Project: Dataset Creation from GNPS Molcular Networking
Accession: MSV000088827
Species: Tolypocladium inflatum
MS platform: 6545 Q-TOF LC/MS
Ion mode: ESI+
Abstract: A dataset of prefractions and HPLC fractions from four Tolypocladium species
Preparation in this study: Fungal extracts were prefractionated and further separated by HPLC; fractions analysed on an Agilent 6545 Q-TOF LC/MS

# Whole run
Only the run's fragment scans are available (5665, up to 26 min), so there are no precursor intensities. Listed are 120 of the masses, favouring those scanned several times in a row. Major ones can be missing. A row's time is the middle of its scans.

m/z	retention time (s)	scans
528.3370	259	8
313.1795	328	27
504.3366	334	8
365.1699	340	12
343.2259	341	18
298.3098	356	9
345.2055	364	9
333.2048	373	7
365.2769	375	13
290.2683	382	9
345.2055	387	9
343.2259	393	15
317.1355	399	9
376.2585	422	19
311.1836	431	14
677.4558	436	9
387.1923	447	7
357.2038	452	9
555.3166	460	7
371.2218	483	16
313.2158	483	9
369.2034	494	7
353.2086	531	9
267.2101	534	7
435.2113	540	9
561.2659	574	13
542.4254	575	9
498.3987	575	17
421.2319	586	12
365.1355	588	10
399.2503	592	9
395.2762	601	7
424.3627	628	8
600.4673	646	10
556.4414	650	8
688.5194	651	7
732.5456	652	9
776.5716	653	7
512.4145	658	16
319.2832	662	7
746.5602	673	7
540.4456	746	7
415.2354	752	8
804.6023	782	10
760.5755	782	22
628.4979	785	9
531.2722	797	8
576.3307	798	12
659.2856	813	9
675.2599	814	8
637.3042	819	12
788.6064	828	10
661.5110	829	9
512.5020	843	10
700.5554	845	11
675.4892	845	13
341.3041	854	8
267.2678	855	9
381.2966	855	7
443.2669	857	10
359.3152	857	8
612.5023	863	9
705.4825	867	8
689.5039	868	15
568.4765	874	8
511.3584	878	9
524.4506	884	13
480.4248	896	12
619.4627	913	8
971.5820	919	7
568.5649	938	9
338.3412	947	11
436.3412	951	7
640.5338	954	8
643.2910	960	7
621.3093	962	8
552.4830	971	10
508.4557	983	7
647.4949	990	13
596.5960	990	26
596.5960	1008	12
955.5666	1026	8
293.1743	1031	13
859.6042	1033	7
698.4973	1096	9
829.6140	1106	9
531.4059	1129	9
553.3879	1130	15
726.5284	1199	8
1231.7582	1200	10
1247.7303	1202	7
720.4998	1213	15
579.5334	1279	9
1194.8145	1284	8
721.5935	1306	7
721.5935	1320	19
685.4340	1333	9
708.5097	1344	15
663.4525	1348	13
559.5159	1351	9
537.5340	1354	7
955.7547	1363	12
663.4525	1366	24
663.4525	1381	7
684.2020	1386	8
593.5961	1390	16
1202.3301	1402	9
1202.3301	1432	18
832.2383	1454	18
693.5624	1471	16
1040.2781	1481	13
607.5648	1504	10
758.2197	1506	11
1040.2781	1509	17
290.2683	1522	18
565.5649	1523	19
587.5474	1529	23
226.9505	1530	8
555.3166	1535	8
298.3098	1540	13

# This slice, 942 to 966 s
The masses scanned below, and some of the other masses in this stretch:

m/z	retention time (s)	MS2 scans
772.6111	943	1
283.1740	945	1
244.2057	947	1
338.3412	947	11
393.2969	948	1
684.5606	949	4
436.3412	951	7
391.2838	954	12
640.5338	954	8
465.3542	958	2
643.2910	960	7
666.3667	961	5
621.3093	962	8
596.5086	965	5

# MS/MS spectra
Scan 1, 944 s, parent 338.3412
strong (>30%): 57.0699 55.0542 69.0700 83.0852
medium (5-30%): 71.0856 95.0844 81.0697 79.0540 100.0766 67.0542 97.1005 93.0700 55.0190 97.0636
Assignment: Ion formula C22H44NO+; adduct and structure open. Likely class: Fatty Acyls.
Assigned peaks: 55.0542 C4H7+; 57.0699 C4H9+; 67.0542 C5H7+; 69.0700 C5H9+; 71.0856 C5H11+; 79.0540 C6H7+; 81.0697 C6H9+; 83.0852 C6H11+; 93.0700 C7H9+; 95.0844 C7H11+; 97.1005 C7H13+

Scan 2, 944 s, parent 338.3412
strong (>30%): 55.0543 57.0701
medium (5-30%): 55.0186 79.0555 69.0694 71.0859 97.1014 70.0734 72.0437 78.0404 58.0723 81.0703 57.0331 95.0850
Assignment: Ion formula C22H44NO+; adduct and structure open. Likely class: Fatty Acyls.
Assigned peaks: 55.0186 C3H3O+; 55.0543 C4H7+; 57.0331 C3H5O+; 57.0701 C4H9+; 69.0694 C5H9+; 71.0859 C5H11+; 72.0437 C3H6NO+; 81.0703 C6H9+; 95.0850 C7H11+; 97.1014 C7H13+

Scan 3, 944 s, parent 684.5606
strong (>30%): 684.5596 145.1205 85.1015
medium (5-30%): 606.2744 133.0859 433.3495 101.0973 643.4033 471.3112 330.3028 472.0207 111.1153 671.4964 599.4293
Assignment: Ion formula probably C36H78NO10+. This scan alone may not settle the call.

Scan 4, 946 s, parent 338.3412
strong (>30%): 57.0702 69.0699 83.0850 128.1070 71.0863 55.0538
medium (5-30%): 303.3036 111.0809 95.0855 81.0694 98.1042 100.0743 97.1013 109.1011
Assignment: [M+H]+ of C22H43NO. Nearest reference: FA 22:1 amide; the fit is partial. Double-bond position and branching are not determined. Class: fatty acid amide.
Assigned peaks: 55.0538 C4H7+; 57.0702 C4H9+; 69.0699 C5H9+; 71.0863 C5H11+; 81.0694 C6H9+; 83.0850 C6H11+; 95.0855 C7H11+; 97.1013 C7H13+; 109.1011 C8H13+; 111.0809 C7H11O+; 128.1070 C7H14NO+; 303.3036 C22H39+ (loss of H2O + NH3)

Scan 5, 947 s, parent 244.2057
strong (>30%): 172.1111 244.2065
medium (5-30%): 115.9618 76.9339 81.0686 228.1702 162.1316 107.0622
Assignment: Ion C17H26N+, likely [M+H]+ of C17H25N; structure open.
Assigned peaks: 172.1111 C12H14N+ (loss of C5H12); 244.2065 precursor

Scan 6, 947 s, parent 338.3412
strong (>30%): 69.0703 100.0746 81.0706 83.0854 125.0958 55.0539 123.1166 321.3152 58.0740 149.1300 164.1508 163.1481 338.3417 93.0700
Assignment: Ion formula C22H44NO+; adduct and structure open.
Assigned peaks: 55.0539 C4H7+; 69.0703 C5H9+; 81.0706 C6H9+; 83.0854 C6H11+; 93.0700 C7H9+; 100.0746 C5H10NO+; 123.1166 C9H15+; 125.0958 C8H13O+; 163.1481 C12H19+; 321.3152 C22H41O+ (loss of NH3); 338.3417 precursor

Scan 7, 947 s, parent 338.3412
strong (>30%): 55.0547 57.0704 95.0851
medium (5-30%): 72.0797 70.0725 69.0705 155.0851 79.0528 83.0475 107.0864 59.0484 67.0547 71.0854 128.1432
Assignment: Ion formula C22H44NO+; adduct and structure open.
Assigned peaks: 55.0547 C4H7+; 57.0704 C4H9+; 59.0484 C3H7O+; 67.0547 C5H7+; 69.0705 C5H9+; 71.0854 C5H11+; 72.0797 C4H10N+; 95.0851 C7H11+; 107.0864 C8H11+; 128.1432 C8H18N+

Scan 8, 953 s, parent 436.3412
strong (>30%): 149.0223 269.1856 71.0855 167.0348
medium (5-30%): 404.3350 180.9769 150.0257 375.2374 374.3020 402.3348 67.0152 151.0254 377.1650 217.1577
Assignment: Ion formula C26H46NO4+; adduct and structure open.

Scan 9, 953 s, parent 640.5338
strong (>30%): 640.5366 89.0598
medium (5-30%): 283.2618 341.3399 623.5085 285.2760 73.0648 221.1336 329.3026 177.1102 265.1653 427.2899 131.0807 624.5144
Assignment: Ion C34H74NO9+, likely [M+NH4]+ of C34H70O9; structure open.
Assigned peaks: 73.0648 C4H9O+; 221.1336 C17H17+; 265.1653 C12H25O6+; 283.2618 C18H35O2+; 329.3026 C20H41O3+; 341.3399 C22H45O2+; 427.2899 C20H43O9+; 623.5085 C34H71O9+ (loss of NH3); 640.5366 precursor
Candidates for C34H70O9 [M+NH4]+, with the chance of each: CCCCCCCCCCCCCCCCCCOCCOCCOCCOCCOCCOCCOCCOCCO, p=0.38; CCCOCCCCC(OCCC)OCCCCCOCOCOCCCCCOC(CCCCOCCC)OCCC, p=0.05; CCCCCCCCCCOCCOCCOCCOCCOCCOCCOCCOCCOCCCCCCCC, p=0.05; CCCCCCCCCCCCOCCOCCOCCOCCOCCOCCOCCOCCOCCCCCC, p=0.04; other, p=0.48

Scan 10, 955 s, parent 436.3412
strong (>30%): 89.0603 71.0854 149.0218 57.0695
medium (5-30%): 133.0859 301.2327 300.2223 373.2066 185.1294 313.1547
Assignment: Ion formula C26H46NO4+; adduct and structure open. Likely class: Benzene and substituted derivatives.
Assigned peaks: 57.0695 C4H9+; 71.0854 C5H11+
Candidates for C26H42O4 [M+NH4]+, with the chance of each: Diisononyl phthalate, CC(C)CCCCCCOC(=O)c1ccccc1C(=O)OCCCCCCC(C)C, p=0.45; Dinonyl phthalate, CCCCCCCCCOC(=O)c1ccccc1C(=O)OCCCCCCCCC, p=0.08; Octyl decyl phthalate, CCCCCCCCCCOC(=O)c1ccccc1C(=O)OCCCCCCCC, p=0.06; other, p=0.41

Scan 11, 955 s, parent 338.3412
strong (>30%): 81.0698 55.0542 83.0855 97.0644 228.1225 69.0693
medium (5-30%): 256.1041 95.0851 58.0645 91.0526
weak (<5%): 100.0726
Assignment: Likely the lipid FA 22:1 amide (C22H43NO, [M+H]+).
Assigned peaks: 55.0542 C4H7+; 58.0645 C3H8N+; 69.0693 C5H9+; 81.0698 C6H9+; 83.0855 C6H11+; 95.0851 C7H11+; 97.0644 C6H9O+

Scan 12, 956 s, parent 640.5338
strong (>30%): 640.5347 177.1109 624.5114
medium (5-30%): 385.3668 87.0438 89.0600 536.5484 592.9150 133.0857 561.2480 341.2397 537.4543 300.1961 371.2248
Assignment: Tentatively CCCCCCCCCCCCCCCCCCOCCOCCOCCOCCOCCOCCOCCOCCO or a related isomer (C34H70O9, [M+NH4]+).

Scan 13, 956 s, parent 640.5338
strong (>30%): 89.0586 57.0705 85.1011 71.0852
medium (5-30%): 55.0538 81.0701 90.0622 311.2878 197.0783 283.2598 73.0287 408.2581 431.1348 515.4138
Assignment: Tentatively CCCCCCCCCCCCCCCCCCOCCOCCOCCOCCOCCOCCOCCOCCO or a related isomer (C34H70O9, [M+NH4]+). Likely class: Organooxygen compounds.
Assigned peaks: 55.0538 C4H7+; 57.0705 C4H9+; 71.0852 C5H11+; 73.0287 C3H5O2+; 81.0701 C6H9+; 85.1011 C6H13+

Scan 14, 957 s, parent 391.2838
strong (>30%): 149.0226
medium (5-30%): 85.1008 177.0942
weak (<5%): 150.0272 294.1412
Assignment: Ion C24H39O4+, likely [M+H]+ of C24H38O4; structure open. Likely class: Benzene and substituted derivatives.
Assigned peaks: 85.1008 C6H13+; 149.0226 C8H5O3+
Candidates for C24H38O4 [M+H]+, with the chance of each: Diisooctyl phthalate, CC(C)CCCCCOC(=O)c1ccccc1C(=O)OCCCCCC(C)C, p=0.04; Dioctyl Phthalate, CCCCCCCCOC(=O)c1ccccc1C(=O)OCCCCCCCC, p=0.04; CCCCCCC(C)OC(=O)c1ccccc1C(=O)OC(C)CCCCCC, p=0.03; other, p=0.89

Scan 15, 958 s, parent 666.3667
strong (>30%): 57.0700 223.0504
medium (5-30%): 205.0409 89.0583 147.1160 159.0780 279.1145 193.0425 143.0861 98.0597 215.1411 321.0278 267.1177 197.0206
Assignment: Small ions: 147.1160 C11H15+, 143.0861 C11H11+, 57.0700 C4H9+.

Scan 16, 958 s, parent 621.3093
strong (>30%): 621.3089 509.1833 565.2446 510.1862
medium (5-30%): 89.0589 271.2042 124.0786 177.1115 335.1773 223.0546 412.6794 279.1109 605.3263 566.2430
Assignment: Ion formula probably C33H51O7P2+. This scan alone may not settle the call.
Assigned peaks: 271.2042 C19H27O+; 279.1109 C8H25O6P2+; 509.1833 C25H35O7P2+ (loss of C8H16); 565.2446 C29H43O7P2+ (loss of C4H8); 621.3089 precursor
Candidates for C33H50O7P2 [M+H]+, with the chance of each: CC(C)(C)c1ccc(OP2OCC3(CO2)COP(=O)(Oc2ccc(C(C)(C)C)cc2C(C)(C)C)OC3)c(C(C)(C)C)c1, p=0.09; CC(C)(C)c1ccc(OP2OCC3(CO2)COP(Oc2ccc(C(C)(C)CO)cc2C(C)(C)C)OC3)c(C(C)(C)C)c1 (in silico), p=0.04; CC(C)(C)c1ccc(OP2OCC3(CO2)COP(Oc2ccc(C(C)(C)C)cc2C(C)(C)CO)OC3)c(C(C)(C)C)c1 (in silico), p=0.03; CC(C)(C)c1ccc(OP2OCC3(CO2)COP(Oc2c(O)cc(C(C)(C)C)cc2C(C)(C)C)OC3)c(C(C)(C)C)c1 (in silico), p=0.03; other, p=0.81

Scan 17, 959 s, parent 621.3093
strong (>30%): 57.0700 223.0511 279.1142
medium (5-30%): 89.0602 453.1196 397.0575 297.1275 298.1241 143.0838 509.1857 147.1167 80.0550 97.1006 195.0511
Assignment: Ion formula probably C33H51O7P2+.
Assigned peaks: 57.0700 C4H9+; 97.1006 C7H13+; 147.1167 C11H15+; 223.0511 C11H12O3P+; 279.1142 C15H20O3P+; 297.1275 C22H17O+; 397.0575 C17H19O7P2+; 453.1196 C21H27O7P2+ (loss of C12H24); 509.1857 C25H35O7P2+ (loss of C8H16)
Candidates for C33H50O7P2 [M+H]+, with the chance of each: CC(C)(C)c1ccc(OP2OCC3(CO2)COP(=O)(Oc2ccc(C(C)(C)C)cc2C(C)(C)C)OC3)c(C(C)(C)C)c1, p=0.13; CC(C)(C)c1ccc(OP2OCC3(CO2)COP(Oc2ccc(C(C)(C)CO)cc2C(C)(C)C)OC3)c(C(C)(C)C)c1 (in silico), p=0.05; CC(C)(C)c1ccc(OP2OCC3(CO2)COP(Oc2ccc(C(C)(C)C)cc2C(C)(C)CO)OC3)c(C(C)(C)C)c1 (in silico), p=0.04; CC(C)(C)c1ccc(OP2OCC3(CO2)COP(Oc2c(O)cc(C(C)(C)C)cc2C(C)(C)C)OC3)c(C(C)(C)C)c1 (in silico), p=0.04; other, p=0.74

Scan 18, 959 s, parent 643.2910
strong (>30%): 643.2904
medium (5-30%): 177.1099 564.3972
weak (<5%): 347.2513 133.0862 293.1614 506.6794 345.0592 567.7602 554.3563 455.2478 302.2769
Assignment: Ion formula probably C33H50NaO7P2+. Another ion of the same compound would help confirm this.

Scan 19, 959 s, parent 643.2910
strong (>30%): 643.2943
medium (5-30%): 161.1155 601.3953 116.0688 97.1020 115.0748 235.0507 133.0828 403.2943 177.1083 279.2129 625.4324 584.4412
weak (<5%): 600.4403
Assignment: Ion formula probably C33H50NaO7P2+. Another ion of the same compound would help confirm this.

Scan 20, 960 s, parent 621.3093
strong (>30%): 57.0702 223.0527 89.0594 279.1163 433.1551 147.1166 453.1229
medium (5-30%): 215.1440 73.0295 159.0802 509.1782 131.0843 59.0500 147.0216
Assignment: Ion C33H51O7P2+, likely [M+H]+ of C33H50O7P2; structure open.
Assigned peaks: 57.0702 C4H9+; 59.0500 C3H7O+; 147.1166 C11H15+; 159.0802 C11H11O+; 215.1440 C15H19O+; 279.1163 C22H15+; 433.1551 C19H31O7P2+ (loss of C14H20); 453.1229 C21H27O7P2+ (loss of C12H24)
Candidates for C33H50O7P2 [M+H]+, with the chance of each: CC(C)(C)c1ccc(OP2OCC3(CO2)COP(=O)(Oc2ccc(C(C)(C)C)cc2C(C)(C)C)OC3)c(C(C)(C)C)c1, p=0.11; CC(C)(C)c1ccc(OP2OCC3(CO2)COP(Oc2ccc(C(C)(C)CO)cc2C(C)(C)C)OC3)c(C(C)(C)C)c1 (in silico), p=0.05; CC(C)(C)c1ccc(OP2OCC3(CO2)COP(Oc2ccc(C(C)(C)C)cc2C(C)(C)CO)OC3)c(C(C)(C)C)c1 (in silico), p=0.03; CC(C)(C)c1ccc(OP2OCC3(CO2)COP(Oc2c(O)cc(C(C)(C)C)cc2C(C)(C)C)OC3)c(C(C)(C)C)c1 (in silico), p=0.03; other, p=0.78

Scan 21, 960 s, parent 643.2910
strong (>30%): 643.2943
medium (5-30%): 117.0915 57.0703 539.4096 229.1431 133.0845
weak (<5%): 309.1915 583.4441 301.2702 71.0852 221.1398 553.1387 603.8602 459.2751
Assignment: Elutes with scan 20, and the two masses fit one molecule, C33H50O7P2, as [M+H]+ there and [M+Na]+ here. That would make the ion C33H50NaO7P2+.

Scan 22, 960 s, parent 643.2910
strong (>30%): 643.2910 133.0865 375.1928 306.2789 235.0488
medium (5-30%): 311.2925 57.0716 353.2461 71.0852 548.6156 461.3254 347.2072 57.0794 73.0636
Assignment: Comes out with scan 20, and together they fit one molecule, C33H50O7P2, as [M+H]+ there and [M+Na]+ here. That would make the ion C33H50NaO7P2+.

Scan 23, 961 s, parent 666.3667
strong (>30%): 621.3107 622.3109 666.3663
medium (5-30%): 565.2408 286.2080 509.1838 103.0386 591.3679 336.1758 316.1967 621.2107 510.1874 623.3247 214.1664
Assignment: Losses from the precursor: C2H7N to 621.3107. Small ions: 103.0386 C4H7O3+.

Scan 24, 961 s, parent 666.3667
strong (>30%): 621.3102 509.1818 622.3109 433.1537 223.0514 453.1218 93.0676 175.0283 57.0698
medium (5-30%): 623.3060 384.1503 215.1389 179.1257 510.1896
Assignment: Losses from the precursor: C2H7N to 621.3102. Small ions: 57.0698 C4H9+.

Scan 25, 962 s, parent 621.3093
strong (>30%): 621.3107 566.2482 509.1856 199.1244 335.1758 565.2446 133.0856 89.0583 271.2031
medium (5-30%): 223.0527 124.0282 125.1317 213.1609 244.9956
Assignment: Ion formula probably C33H51O7P2+. This scan alone may not settle the call.
Assigned peaks: 125.1317 C9H17+; 244.9956 C5H11O7P2+; 509.1856 C25H35O7P2+ (loss of C8H16); 565.2446 C29H43O7P2+ (loss of C4H8); 621.3107 precursor
Candidates for C33H50O7P2 [M+H]+, with the chance of each: CC(C)(C)c1ccc(OP2OCC3(CO2)COP(=O)(Oc2ccc(C(C)(C)C)cc2C(C)(C)C)OC3)c(C(C)(C)C)c1, p=0.09; CC(C)(C)c1ccc(OP2OCC3(CO2)COP(Oc2ccc(C(C)(C)CO)cc2C(C)(C)C)OC3)c(C(C)(C)C)c1 (in silico), p=0.04; CC(C)(C)c1ccc(OP2OCC3(CO2)COP(Oc2ccc(C(C)(C)C)cc2C(C)(C)CO)OC3)c(C(C)(C)C)c1 (in silico), p=0.03; CC(C)(C)c1ccc(OP2OCC3(CO2)COP(Oc2c(O)cc(C(C)(C)C)cc2C(C)(C)C)OC3)c(C(C)(C)C)c1 (in silico), p=0.03; other, p=0.81

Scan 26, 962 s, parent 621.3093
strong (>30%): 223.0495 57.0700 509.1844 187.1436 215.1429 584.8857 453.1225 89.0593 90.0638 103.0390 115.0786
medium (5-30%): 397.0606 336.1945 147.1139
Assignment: Ion formula probably C33H51O7P2+. This scan alone may not settle the call.
Assigned peaks: 57.0700 C4H9+; 103.0390 C4H7O3+; 215.1429 C15H19O+; 223.0495 C4H17O6P2+; 397.0606 C17H19O7P2+; 453.1225 C21H27O7P2+ (loss of C12H24); 509.1844 C25H35O7P2+ (loss of C8H16)
Candidates for C33H50O7P2 [M+H]+, with the chance of each: CC(C)(C)c1ccc(OP2OCC3(CO2)COP(=O)(Oc2ccc(C(C)(C)C)cc2C(C)(C)C)OC3)c(C(C)(C)C)c1, p=0.09; CC(C)(C)c1ccc(OP2OCC3(CO2)COP(Oc2ccc(C(C)(C)CO)cc2C(C)(C)C)OC3)c(C(C)(C)C)c1 (in silico), p=0.04; CC(C)(C)c1ccc(OP2OCC3(CO2)COP(Oc2ccc(C(C)(C)C)cc2C(C)(C)CO)OC3)c(C(C)(C)C)c1 (in silico), p=0.03; CC(C)(C)c1ccc(OP2OCC3(CO2)COP(Oc2c(O)cc(C(C)(C)C)cc2C(C)(C)C)OC3)c(C(C)(C)C)c1 (in silico), p=0.03; other, p=0.81

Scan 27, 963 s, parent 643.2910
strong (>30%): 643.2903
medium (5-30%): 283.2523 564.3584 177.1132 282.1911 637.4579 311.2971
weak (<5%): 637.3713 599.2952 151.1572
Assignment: Appears at about the same time as scan 20, and the two masses fit one molecule, C33H50O7P2, as [M+H]+ there and [M+Na]+ here. The ion is then C33H50NaO7P2+.

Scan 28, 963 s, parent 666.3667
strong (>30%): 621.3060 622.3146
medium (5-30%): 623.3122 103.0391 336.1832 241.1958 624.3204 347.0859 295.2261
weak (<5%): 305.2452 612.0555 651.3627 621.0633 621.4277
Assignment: Losses from the precursor: C2H7N to 621.3060. Small ions: 103.0391 C4H7O3+.

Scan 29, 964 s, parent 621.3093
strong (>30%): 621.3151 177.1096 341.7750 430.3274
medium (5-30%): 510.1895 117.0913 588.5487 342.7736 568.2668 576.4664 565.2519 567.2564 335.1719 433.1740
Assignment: Small ions: 117.0913 C6H13O2+.

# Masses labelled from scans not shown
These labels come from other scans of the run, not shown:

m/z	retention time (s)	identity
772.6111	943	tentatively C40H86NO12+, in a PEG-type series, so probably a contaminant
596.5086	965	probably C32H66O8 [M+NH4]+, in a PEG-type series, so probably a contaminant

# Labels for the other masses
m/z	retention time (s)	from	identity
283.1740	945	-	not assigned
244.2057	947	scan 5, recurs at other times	probably C17H25N [M+H]+ (perhaps background, or a peak's tail)
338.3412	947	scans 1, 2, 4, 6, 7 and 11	likely FA 22:1 amide, C22H43NO [M+H]+, usually a lab contaminant
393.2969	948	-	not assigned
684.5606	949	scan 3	tentatively C36H78NO10+, in a PEG-type series, so probably a contaminant
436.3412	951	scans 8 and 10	probably C26H46NO4+
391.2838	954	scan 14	probably C24H38O4 [M+H]+
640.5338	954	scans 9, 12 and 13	tentatively CCCCCCCCCCCCCCCCCCOCCOCCOCCOCCOCCOCCOCCOCCO or an isomer, C34H70O9 [M+NH4]+, usually a lab contaminant
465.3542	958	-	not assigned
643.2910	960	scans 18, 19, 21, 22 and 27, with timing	probably [M+Na]+ of the molecule that gives 621.3093 (C33H50O7P2)
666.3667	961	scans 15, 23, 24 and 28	not assigned
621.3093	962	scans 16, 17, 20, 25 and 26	probably C33H50O7P2 [M+H]+

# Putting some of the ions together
- At 962 s, 2 masses probably come from one molecule, C33H50O7P2: 621.3093 [M+H]+ and 643.2910 [M+Na]+.